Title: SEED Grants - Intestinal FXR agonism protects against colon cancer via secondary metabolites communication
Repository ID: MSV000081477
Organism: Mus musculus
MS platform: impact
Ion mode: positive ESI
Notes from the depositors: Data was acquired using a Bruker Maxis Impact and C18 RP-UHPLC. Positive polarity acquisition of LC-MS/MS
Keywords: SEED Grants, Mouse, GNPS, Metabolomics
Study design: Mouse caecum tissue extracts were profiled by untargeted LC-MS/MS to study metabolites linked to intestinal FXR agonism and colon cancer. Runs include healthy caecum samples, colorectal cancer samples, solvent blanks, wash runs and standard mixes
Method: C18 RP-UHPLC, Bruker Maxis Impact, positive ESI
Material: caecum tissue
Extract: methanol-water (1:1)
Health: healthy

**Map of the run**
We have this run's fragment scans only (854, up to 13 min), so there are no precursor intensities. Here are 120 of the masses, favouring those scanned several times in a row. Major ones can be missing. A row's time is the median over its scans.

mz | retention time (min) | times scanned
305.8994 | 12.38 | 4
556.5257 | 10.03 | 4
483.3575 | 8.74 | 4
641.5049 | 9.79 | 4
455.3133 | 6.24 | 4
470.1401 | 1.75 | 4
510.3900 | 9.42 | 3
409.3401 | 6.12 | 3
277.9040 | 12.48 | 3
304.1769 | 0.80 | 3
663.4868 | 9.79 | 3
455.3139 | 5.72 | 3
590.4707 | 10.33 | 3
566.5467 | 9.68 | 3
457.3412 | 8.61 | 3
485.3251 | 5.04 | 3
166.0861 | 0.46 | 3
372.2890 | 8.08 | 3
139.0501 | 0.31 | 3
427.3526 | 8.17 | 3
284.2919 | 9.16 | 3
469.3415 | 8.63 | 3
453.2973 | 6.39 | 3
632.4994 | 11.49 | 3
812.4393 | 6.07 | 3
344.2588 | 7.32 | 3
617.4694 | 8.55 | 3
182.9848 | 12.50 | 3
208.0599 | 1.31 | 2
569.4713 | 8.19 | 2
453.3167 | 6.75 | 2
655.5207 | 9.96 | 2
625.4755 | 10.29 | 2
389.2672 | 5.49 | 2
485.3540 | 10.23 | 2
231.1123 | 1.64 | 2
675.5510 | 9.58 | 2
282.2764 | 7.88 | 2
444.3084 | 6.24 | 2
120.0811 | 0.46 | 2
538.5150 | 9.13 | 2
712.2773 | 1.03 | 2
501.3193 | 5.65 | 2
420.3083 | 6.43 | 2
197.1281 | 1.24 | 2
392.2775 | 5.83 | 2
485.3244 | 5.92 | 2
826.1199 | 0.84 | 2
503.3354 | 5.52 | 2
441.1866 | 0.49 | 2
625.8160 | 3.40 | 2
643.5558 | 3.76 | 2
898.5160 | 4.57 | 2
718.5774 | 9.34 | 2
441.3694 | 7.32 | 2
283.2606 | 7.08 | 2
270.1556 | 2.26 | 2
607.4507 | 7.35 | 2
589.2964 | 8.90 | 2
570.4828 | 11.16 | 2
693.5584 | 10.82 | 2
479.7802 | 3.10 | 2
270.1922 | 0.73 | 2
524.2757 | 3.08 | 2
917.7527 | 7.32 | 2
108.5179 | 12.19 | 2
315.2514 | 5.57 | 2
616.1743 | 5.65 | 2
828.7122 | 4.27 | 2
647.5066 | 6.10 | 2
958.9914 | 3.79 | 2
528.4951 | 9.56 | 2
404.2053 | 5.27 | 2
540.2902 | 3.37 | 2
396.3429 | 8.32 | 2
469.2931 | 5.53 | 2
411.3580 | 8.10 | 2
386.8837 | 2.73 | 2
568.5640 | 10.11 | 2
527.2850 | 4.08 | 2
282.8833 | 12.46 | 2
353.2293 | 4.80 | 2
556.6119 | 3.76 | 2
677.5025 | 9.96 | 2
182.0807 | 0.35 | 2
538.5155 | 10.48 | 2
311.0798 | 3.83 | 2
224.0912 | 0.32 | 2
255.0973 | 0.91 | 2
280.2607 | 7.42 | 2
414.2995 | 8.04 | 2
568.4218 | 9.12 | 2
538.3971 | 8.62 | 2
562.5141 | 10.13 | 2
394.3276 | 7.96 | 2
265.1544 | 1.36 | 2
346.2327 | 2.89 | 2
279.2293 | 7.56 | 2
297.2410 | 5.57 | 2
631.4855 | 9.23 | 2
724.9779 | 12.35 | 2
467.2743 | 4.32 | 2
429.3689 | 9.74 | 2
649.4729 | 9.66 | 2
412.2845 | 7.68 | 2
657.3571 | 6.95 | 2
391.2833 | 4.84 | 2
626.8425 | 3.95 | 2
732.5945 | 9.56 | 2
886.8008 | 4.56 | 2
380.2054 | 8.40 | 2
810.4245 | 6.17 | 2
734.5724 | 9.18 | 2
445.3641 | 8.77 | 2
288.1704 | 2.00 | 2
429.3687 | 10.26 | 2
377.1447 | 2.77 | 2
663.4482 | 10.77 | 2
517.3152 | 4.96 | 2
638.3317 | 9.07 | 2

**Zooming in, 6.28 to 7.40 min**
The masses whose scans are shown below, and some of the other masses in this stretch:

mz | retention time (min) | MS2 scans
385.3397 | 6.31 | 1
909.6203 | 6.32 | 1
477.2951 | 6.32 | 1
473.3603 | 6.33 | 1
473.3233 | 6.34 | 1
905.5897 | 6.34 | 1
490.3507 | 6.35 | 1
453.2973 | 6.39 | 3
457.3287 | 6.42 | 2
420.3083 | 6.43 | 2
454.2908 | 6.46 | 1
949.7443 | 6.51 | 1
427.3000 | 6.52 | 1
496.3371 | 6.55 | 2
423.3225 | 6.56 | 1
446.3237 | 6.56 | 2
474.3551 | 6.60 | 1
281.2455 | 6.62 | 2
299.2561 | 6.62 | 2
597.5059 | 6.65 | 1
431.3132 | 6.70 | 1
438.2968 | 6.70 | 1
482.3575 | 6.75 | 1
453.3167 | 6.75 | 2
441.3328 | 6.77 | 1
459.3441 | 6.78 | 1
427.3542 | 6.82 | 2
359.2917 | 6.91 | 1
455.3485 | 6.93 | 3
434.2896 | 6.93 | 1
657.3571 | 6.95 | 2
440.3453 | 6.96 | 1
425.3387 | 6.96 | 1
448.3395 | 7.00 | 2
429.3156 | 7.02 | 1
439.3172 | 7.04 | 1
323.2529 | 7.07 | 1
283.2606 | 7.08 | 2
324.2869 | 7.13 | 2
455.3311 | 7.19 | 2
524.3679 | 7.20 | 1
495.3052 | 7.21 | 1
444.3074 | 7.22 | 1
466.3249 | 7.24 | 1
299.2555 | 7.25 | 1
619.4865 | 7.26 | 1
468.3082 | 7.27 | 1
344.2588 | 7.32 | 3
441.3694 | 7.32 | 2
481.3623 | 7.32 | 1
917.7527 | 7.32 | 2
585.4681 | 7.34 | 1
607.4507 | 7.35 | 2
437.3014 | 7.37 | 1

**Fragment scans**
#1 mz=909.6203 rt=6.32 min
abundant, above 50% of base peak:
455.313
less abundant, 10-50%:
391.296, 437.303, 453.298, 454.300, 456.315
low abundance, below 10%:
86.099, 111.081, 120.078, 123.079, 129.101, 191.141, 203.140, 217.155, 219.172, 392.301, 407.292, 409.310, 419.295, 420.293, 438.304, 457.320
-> Ion formula probably C52H82N6NaO6+. This ion alone may not settle the call.
Annotated peaks: 111.081: C7H11O+

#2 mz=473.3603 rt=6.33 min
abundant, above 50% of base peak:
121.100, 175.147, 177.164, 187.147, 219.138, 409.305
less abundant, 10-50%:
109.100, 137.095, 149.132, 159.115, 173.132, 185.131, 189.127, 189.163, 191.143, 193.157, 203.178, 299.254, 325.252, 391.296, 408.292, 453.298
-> The ion is C30H49O4+.
Annotated peaks: 109.100: C8H13+; 121.100: C9H13+; 137.095: C9H13O+; 149.132: C11H17+; 159.115: C12H15+; 173.132: C13H17+; 175.147: C13H19+; 177.164: C13H21+; 185.131: C14H17+; 187.147: C14H19+; 189.127: C13H17O+; 189.163: C14H21+; 191.143: C13H19O+; 193.157: C13H21O+; 203.178: C15H23+; 219.138: C14H19O2+; 299.254: C18H35O3+; 325.252: C23H33O+; 391.296: C28H39O+; 409.305: C28H41O2+
Chance of each structure for C30H48O4 [M+H]+: Lycernuic ketone c, CC12CCC3C(C)(CO)C(O)CCC3(C)C1CCC1C(=CC(=O)C3C(C)(C)C(O)CCC13C)C2: 0.06; CC1(C)CC(O)C2(C)CCC3(C)C(=CC(=O)C4C5(C)CCC(O)C(C)(CO)C5CCC43C)C2C1: 0.04; other: 0.90

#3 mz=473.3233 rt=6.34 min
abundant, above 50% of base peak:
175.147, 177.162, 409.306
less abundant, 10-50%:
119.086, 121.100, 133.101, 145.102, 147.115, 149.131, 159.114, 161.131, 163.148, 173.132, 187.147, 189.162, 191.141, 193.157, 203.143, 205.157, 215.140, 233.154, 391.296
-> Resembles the [M+H]+ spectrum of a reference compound (C=C(C)C1CCC2(C(=O)O)CCC3(C)C(CCC4C5(C)CCC(=O)C(C)(C)C5C(O)CC43C)C12, m/z 471.3469); the precursor differs by +O -CH2. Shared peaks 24, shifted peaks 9. That gives C29H44O5 ([M+H]+). The link is tentative.
Annotated peaks: 119.086: C9H11+; 121.100: C9H13+; 133.101: C10H13+; 145.102: C11H13+; 147.115: C11H15+; 149.131: C11H17+; 161.131: C12H17+; 163.148: C12H19+; 173.132: C13H17+; 175.147: C13H19+; 177.162: C13H21+; 187.147: C14H19+; 189.162: C14H21+; 191.141: C13H19O+; 193.157: C13H21O+; 203.143: C14H19O+; 205.157: C14H21O+; 215.140: C15H19O+; 233.154: C15H21O2+; 391.296: C28H39O+; 409.306: C28H41O2+

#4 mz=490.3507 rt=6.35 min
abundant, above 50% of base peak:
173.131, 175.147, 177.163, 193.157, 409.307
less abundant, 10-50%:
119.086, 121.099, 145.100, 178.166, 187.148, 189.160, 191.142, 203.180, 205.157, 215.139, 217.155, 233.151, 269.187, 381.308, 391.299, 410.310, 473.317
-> Appears at about the same time as scan 3, and together they fit one molecule, C29H44O5, as [M+H]+ there and [M+NH4]+ here. That would make the ion C29H48NO5+.
Annotated peaks: 119.086: C9H11+; 121.099: C9H13+; 145.100: C11H13+; 173.131: C13H17+; 175.147: C13H19+; 177.163: C13H21+; 187.148: C14H19+; 191.142: C13H19O+; 193.157: C13H21O+; 203.180: C15H23+; 205.157: C14H21O+; 233.151: C15H21O2+; 269.187: C19H25O+; 391.299: C28H39O+; 409.307: C28H41O2+

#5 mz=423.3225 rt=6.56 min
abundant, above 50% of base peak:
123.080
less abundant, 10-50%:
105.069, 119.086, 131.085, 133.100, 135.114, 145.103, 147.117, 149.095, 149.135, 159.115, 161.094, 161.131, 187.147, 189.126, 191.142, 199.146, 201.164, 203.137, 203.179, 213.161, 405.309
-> Tentative formulas, best first: C24H43N2O4+ 0.26. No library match. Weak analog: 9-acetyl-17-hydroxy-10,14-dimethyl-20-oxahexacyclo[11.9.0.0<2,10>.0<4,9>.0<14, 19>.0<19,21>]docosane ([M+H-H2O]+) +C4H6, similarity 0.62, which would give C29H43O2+.

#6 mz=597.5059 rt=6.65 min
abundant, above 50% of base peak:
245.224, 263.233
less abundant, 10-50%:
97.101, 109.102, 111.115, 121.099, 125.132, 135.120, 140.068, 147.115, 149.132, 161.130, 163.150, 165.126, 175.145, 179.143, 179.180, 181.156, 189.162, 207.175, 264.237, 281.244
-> The ion is C36H69O6+.
Annotated peaks: 97.101: C7H13+; 109.102: C8H13+; 111.115: C8H15+; 125.132: C9H17+; 147.115: C11H15+; 149.132: C11H17+; 165.126: C11H17O+; 179.143: C12H19O+; 179.180: C13H23+; 181.156: C12H21O+; 189.162: C14H21+; 207.175: C14H23O+; 245.224: C18H29+; 263.233: C18H31O+; 281.244: C18H33O2+

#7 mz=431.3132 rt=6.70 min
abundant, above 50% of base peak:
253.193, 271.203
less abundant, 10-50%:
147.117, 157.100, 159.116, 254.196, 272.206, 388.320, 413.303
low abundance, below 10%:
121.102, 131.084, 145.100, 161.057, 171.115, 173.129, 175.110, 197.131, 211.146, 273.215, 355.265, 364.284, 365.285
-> Likely formula C27H42O4 ([M+H]+, ion C27H43O4+).
Annotated peaks: 121.102: C9H13+; 131.084: C10H11+; 145.100: C11H13+; 147.117: C11H15+; 157.100: C12H13+; 159.116: C12H15+; 161.057: C10H9O2+; 171.115: C13H15+; 175.110: C12H15O+; 197.131: C15H17+; 211.146: C16H19+; 253.193: C19H25+; 271.203: C19H27O+; 355.265: C24H35O2+; 365.285: C26H37O+; 413.303: C27H41O3+

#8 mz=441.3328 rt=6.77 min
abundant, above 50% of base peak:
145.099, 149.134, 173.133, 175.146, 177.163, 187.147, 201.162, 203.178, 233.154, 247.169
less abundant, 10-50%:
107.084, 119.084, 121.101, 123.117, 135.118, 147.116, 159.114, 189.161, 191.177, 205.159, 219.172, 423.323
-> Level 3: related to the [M+H-H2O]+ ion of arjunic acid, CC1(C)CCC2(C(=O)O)CCC3(C)C(=CCC4C5(C)CC(O)C(O)C(C)(C)C5CCC43C)C2C1O, with -CH2O (-30.0106 Da). 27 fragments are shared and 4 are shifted. That gives C29H45O3+. The scaffold is a hypothesis.
Annotated peaks: 107.084: C8H11+; 119.084: C9H11+; 121.101: C9H13+; 123.117: C9H15+; 135.118: C10H15+; 145.099: C11H13+; 147.116: C11H15+; 149.134: C11H17+; 173.133: C13H17+; 175.146: C13H19+; 177.163: C13H21+; 187.147: C14H19+; 189.161: C14H21+; 191.177: C14H23+; 201.162: C15H21+; 203.178: C15H23+; 205.159: C14H21O+; 247.169: C16H23O2+; 423.323: C29H43O2+

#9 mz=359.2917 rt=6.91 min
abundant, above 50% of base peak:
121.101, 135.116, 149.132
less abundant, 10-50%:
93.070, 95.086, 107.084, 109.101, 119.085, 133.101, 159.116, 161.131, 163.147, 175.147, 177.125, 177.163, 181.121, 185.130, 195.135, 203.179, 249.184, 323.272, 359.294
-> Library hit: Lithocholic acid; C24H40O3; [M+H-H2O]+; OC1CCC2(C)C(CCC3C2CCC2(C)C(C(C)CCC(=O)O)CCC32)C1.
Annotated peaks: 95.086: C7H11+; 107.084: C8H11+; 109.101: C8H13+; 119.085: C9H11+; 121.101: C9H13+; 133.101: C10H13+; 135.116: C10H15+; 149.132: C11H17+; 159.116: C12H15+; 161.131: C12H17+; 163.147: C12H19+; 175.147: C13H19+; 177.163: C13H21+; 181.121: C11H17O2+; 195.135: C12H19O2+; 203.179: C15H23+; 249.184: C16H25O2+; 323.272: C24H35+; 359.294: C24H39O2+ (precursor)

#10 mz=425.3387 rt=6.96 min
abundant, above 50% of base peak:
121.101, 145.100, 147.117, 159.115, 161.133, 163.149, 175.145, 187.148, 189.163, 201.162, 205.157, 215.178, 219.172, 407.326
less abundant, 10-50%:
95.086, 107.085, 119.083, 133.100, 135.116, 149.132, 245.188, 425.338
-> The ion is C29H45O2+.
Annotated peaks: 95.086: C7H11+; 107.085: C8H11+; 121.101: C9H13+; 133.100: C10H13+; 135.116: C10H15+; 145.100: C11H13+; 147.117: C11H15+; 149.132: C11H17+; 159.115: C12H15+; 161.133: C12H17+; 163.149: C12H19+; 187.148: C14H19+; 189.163: C14H21+; 201.162: C15H21+; 205.157: C14H21O+; 215.178: C16H23+; 219.172: C15H23O+; 245.188: C17H25O+; 407.326: C29H43O+; 425.338: C29H45O2+ (precursor)

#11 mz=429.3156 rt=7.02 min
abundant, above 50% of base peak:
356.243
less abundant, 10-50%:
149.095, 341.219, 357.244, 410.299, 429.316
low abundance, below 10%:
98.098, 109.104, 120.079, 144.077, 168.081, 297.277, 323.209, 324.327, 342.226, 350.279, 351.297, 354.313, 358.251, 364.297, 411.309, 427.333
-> Small ions: 98.098 C6H12N+. Formula: undetermined. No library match.

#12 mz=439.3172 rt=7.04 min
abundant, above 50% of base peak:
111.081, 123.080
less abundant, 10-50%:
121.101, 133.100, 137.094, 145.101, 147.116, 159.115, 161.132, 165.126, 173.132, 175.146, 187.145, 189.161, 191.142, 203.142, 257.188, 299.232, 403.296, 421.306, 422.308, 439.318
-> Ion formula probably C29H43O3+.
Annotated peaks: 111.081: C7H11O+; 121.101: C9H13+; 123.080: C8H11O+; 133.100: C10H13+; 145.101: C11H13+; 147.116: C11H15+; 159.115: C12H15+; 161.132: C12H17+; 165.126: C11H17O+; 173.132: C13H17+; 175.146: C13H19+; 189.161: C14H21+; 191.142: C13H19O+; 203.142: C14H19O+; 257.188: C18H25O+; 403.296: C29H39O+; 421.306: C29H41O2+; 439.318: C29H43O3+ (precursor)

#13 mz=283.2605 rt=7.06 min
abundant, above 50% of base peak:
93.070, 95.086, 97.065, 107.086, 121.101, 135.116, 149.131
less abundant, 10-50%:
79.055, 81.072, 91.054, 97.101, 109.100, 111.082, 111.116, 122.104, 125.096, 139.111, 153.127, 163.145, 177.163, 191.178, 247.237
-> Likely formula C18H34O2 ([M+H]+, ion C18H35O2+).
Annotated peaks: 79.055: C6H7+; 91.054: C7H7+; 93.070: C7H9+; 95.086: C7H11+; 97.065: C6H9O+; 97.101: C7H13+; 107.086: C8H11+; 109.100: C8H13+; 111.082: C7H11O+; 111.116: C8H15+; 121.101: C9H13+; 125.096: C8H13O+; 135.116: C10H15+; 139.111: C9H15O+; 149.131: C11H17+; 153.127: C10H17O+

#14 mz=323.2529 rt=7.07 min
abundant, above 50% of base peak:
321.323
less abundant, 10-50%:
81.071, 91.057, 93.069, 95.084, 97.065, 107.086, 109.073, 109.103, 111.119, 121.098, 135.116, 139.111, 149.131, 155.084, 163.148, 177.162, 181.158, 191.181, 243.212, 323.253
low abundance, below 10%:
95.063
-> Small ions: 109.103 C8H13+, 107.086 C8H11+, 81.071 C6H9+. Formula: undetermined. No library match.

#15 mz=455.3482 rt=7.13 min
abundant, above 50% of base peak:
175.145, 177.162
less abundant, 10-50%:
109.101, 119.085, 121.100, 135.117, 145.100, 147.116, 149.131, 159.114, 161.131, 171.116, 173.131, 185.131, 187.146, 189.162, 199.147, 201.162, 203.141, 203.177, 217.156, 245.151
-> Likely formula C30H46O3 ([M+H]+, ion C30H47O3+).
Annotated peaks: 109.101: C8H13+; 119.085: C9H11+; 121.100: C9H13+; 135.117: C10H15+; 145.100: C11H13+; 147.116: C11H15+; 149.131: C11H17+; 159.114: C12H15+; 161.131: C12H17+; 171.116: C13H15+; 173.131: C13H17+; 177.162: C13H21+; 185.131: C14H17+; 187.146: C14H19+; 189.162: C14H21+; 199.147: C15H19+; 201.162: C15H21+; 203.141: C14H19O+; 203.177: C15H23+; 217.156: C15H21O+; 245.151: C16H21O2+

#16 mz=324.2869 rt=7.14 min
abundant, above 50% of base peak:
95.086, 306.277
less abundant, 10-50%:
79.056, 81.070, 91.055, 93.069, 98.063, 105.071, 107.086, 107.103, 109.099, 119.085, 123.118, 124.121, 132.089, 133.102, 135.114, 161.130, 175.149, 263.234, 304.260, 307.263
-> Likely formula C20H37NO2 ([M+H]+, ion C20H38NO2+).
Annotated peaks: 79.056: C6H7+; 81.070: C6H9+; 91.055: C7H7+; 93.069: C7H9+; 95.086: C7H11+; 105.071: C8H9+; 107.086: C8H11+; 109.099: C8H13+; 119.085: C9H11+; 123.118: C9H15+; 133.102: C10H13+; 135.114: C10H15+; 161.130: C12H17+; 175.149: C13H19+; 263.234: C18H31O+; 306.277: C20H36NO+; 307.263: C20H35O2+

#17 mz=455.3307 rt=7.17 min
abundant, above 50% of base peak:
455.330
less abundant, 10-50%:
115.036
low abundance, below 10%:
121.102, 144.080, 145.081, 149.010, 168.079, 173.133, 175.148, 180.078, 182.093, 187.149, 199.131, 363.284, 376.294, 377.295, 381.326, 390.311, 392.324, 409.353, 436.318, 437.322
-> Ion formula probably C24H48NaO6+. A better scan would help confirm this.
Annotated peaks: 115.036: C3H8NaO3+; 121.102: C9H13+; 173.133: C13H17+; 175.148: C13H19+; 187.149: C14H19+; 437.322: C24H46NaO5+; 455.330: C24H48NaO6+ (precursor)

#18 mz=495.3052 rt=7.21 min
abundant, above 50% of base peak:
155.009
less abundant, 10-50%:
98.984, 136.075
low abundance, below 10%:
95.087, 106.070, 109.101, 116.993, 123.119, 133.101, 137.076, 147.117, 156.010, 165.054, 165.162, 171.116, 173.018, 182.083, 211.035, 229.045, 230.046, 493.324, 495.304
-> Ion formula probably C24H48O8P+. A better scan would help confirm this.
Annotated peaks: 98.984: H4O4P+; 155.009: C3H8O5P+; 165.054: C9H9O3+; 173.018: C3H10O6P+; 229.045: C6H14O7P+; 495.304: C24H48O8P+ (precursor)

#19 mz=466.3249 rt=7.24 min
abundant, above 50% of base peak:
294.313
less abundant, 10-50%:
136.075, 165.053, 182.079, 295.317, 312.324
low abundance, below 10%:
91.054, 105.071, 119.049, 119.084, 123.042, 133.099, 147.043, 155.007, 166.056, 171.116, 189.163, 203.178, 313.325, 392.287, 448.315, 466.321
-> Tentatively the lipid LPE O-18:1 (C23H48NO6P, [M+H]+).
Annotated peaks: 91.054: C7H7+; 105.071: C8H9+; 119.049: C8H7O+; 123.042: C7H7O2+; 136.075: C8H10NO+; 147.043: C9H7O2+; 165.053: C9H9O3+; 182.079: C9H12NO3+; 189.163: C14H21+; 203.178: C15H23+; 294.313: C20H40N+; 312.324: C20H42NO+; 392.287: C20H43NO4P+; 448.315: C23H47NO5P+

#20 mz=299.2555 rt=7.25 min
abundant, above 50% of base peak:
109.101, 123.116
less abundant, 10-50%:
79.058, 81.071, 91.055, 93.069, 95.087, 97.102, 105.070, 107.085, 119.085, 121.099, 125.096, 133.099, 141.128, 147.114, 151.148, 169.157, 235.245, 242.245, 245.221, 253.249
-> Tentatively 10-Oxooctadecanoic acid, CCCCCCCCC(=O)CCCCCCCCC(=O)O (C18H34O3, [M+H]+). Class: Fatty Acyls.
Annotated peaks: 81.071: C6H9+; 91.055: C7H7+; 93.069: C7H9+; 95.087: C7H11+; 97.102: C7H13+; 105.070: C8H9+; 107.085: C8H11+; 109.101: C8H13+; 119.085: C9H11+; 121.099: C9H13+; 123.116: C9H15+; 125.096: C8H13O+; 141.128: C9H17O+; 147.114: C11H15+; 151.148: C11H19+; 169.157: C11H21O+; 253.249: C17H33O+
Chance of each structure for C18H34O3 [M+H]+: 10-Oxooctadecanoic acid, CCCCCCCCC(=O)CCCCCCCCC(=O)O: 0.61; other: 0.39

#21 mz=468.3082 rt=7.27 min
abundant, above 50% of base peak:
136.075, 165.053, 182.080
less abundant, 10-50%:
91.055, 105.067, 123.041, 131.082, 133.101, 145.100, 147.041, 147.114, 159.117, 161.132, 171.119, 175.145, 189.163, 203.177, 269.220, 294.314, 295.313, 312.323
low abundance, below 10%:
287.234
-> Tentatively the lipid FA 20:4 amide of tyrosine (C29H41NO4, [M+H]+).
Annotated peaks: 91.055: C7H7+; 133.101: C10H13+; 136.075: C8H10NO+; 145.100: C11H13+; 147.114: C11H15+; 159.117: C12H15+; 161.132: C12H17+; 165.053: C9H9O3+; 182.080: C9H12NO3+; 189.163: C14H21+; 203.177: C15H23+; 287.234: C20H31O+

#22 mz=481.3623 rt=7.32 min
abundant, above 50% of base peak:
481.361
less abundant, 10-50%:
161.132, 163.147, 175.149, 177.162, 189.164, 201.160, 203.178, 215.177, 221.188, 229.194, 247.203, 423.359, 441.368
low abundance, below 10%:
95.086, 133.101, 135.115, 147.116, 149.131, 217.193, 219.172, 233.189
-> Likely formula C30H50O3 ([M+Na]+, ion C30H50NaO3+).
Annotated peaks: 95.086: C7H11+; 133.101: C10H13+; 161.132: C12H17+; 175.149: C13H19+; 189.164: C14H21+; 481.361: C30H50NaO3+ (precursor)

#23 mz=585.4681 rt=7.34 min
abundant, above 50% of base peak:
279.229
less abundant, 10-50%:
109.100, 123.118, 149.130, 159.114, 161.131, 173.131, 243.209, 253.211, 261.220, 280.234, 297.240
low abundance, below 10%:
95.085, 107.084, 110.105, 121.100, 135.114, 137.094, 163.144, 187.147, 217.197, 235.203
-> Ion formula probably C34H65O7+.
Annotated peaks: 95.085: C7H11+; 107.084: C8H11+; 109.100: C8H13+; 121.100: C9H13+; 123.118: C9H15+; 137.094: C9H13O+; 149.130: C11H17+; 161.131: C12H17+; 173.131: C13H17+; 187.147: C14H19+; 235.203: C16H27O+; 243.209: C18H27+; 261.220: C18H29O+; 279.229: C18H31O2+; 297.240: C18H33O3+

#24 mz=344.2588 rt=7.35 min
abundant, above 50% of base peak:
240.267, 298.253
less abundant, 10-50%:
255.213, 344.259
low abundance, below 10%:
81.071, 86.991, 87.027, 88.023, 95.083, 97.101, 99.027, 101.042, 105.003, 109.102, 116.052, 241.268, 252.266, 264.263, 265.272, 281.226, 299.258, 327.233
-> Likely formula C19H37NO2S ([M+H]+, ion C19H38NO2S+).
Annotated peaks: 87.027: C4H7S+; 95.083: C7H11+; 101.042: C5H9S+; 109.102: C8H13+; 116.052: C5H10NS+; 240.267: C16H34N+; 252.266: C17H34N+; 255.213: C16H31S+; 298.253: C18H36NS+; 327.233: C19H35O2S+; 344.259: C19H38NO2S+ (precursor)
Chance of each structure for C19H37NO2S [M+H]+: CCCCCCCCCCCCCCCC1NC(C(=O)O)CS1 (in silico): 0.21; other: 0.79

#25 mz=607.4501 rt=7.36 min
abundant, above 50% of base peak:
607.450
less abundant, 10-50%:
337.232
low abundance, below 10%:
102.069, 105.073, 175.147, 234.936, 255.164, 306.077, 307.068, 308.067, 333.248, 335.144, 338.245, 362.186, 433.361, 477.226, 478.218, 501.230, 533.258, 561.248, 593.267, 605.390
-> Ion formula probably C34H64NaO7+.
Annotated peaks: 337.232: C18H34NaO4+; 607.450: C34H64NaO7+ (precursor)

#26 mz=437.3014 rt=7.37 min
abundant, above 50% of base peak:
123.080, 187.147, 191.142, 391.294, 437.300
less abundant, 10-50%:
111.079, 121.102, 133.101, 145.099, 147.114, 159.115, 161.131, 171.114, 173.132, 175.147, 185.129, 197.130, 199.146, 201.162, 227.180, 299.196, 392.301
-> The ion is C29H41O3+.
Annotated peaks: 111.079: C7H11O+; 121.102: C9H13+; 123.080: C8H11O+; 133.101: C10H13+; 145.099: C11H13+; 159.115: C12H15+; 161.131: C12H17+; 173.132: C13H17+; 175.147: C13H19+; 187.147: C14H19+; 191.142: C13H19O+; 197.130: C15H17+; 199.146: C15H19+; 201.162: C15H21+; 227.180: C17H23+; 299.196: C20H27O2+; 391.294: C28H39O+; 437.300: C29H41O3+ (precursor)

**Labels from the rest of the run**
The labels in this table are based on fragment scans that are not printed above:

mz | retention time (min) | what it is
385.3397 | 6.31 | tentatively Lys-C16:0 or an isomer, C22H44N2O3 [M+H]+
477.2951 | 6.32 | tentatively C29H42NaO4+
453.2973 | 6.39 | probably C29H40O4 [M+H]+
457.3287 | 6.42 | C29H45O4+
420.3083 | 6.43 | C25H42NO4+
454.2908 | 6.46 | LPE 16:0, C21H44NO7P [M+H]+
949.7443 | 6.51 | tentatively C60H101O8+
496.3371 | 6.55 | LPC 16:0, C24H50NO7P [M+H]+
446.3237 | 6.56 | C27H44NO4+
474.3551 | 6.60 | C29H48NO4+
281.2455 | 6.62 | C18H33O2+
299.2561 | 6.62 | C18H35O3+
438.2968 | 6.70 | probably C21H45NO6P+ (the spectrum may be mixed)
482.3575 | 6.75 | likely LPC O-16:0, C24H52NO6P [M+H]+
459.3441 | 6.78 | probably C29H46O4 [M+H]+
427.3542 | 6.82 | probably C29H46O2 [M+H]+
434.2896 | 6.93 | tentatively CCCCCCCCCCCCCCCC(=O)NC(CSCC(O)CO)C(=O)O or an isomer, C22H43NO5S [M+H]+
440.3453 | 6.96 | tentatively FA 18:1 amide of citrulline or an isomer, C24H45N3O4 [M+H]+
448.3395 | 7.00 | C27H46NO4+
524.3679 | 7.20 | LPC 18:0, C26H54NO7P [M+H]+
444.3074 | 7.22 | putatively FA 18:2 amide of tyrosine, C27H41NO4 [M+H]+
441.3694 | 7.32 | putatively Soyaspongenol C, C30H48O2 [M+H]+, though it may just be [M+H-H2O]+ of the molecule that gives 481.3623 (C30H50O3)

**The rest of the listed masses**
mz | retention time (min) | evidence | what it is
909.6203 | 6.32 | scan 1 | tentatively C52H82N6NaO6+
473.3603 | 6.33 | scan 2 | C30H49O4+
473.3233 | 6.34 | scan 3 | probably C29H44O5 [M+H]+
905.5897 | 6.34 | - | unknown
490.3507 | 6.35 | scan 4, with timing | probably [M+NH4]+ of the molecule that gives 473.3233 (C29H44O5)
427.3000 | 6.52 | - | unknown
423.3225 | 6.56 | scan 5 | unknown
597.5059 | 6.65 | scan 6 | C36H69O6+
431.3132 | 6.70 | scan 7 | probably C27H42O4 [M+H]+
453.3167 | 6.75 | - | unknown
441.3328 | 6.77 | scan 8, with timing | probably [M+H-H2O]+ of the molecule that gives 459.3441 (C29H46O4)
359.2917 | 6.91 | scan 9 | putatively Lithocholic acid, C24H40O3 [M+H-H2O]+
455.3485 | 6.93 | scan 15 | probably C30H46O3 [M+H]+
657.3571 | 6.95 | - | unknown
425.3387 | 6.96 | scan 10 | C29H45O2+
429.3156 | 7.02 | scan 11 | unknown
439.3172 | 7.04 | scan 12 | tentatively C29H43O3+
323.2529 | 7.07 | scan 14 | unknown
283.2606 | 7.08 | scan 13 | probably C18H34O2 [M+H]+
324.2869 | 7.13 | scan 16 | probably C20H37NO2 [M+H]+
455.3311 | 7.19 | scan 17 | tentatively C24H48NaO6+
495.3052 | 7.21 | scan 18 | tentatively C24H48O8P+
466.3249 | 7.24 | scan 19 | tentatively LPE O-18:1, C23H48NO6P [M+H]+
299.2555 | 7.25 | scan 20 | tentatively 10-Oxooctadecanoic acid, C18H34O3 [M+H]+
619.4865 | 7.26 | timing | probably [2M+Na]+ of the molecule that gives 299.2555 (tentatively 10-Oxooctadecanoic acid)
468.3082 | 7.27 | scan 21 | tentatively FA 20:4 amide of tyrosine, C29H41NO4 [M+H]+
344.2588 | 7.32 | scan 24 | probably C19H37NO2S [M+H]+
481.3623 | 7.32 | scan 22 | probably C30H50O3 [M+Na]+
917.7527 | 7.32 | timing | probably [2M+H]+ of the molecule that gives 481.3623 (C30H50O3)
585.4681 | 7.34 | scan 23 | tentatively C34H65O7+
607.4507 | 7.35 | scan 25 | tentatively C34H64NaO7+
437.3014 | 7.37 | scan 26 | C29H41O3+

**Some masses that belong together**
- At 6.34 min, 2 masses probably come from one molecule, C29H44O5: 473.3233 [M+H]+ and 490.3507 [M+NH4]+.
- At 6.78 min, 2 masses probably come from one molecule, C29H46O4: 459.3441 [M+H]+ and 441.3328 [M+H-H2O]+.
- At 7.25 min, 2 masses probably come from one molecule, tentatively 10-Oxooctadecanoic acid (C18H34O3): 299.2555 [M+H]+ and 619.4865 [2M+Na]+.
- At 7.32 min, 2 masses probably come from one molecule, C30H50O3: 481.3623 [M+Na]+ and 917.7527 [2M+H]+.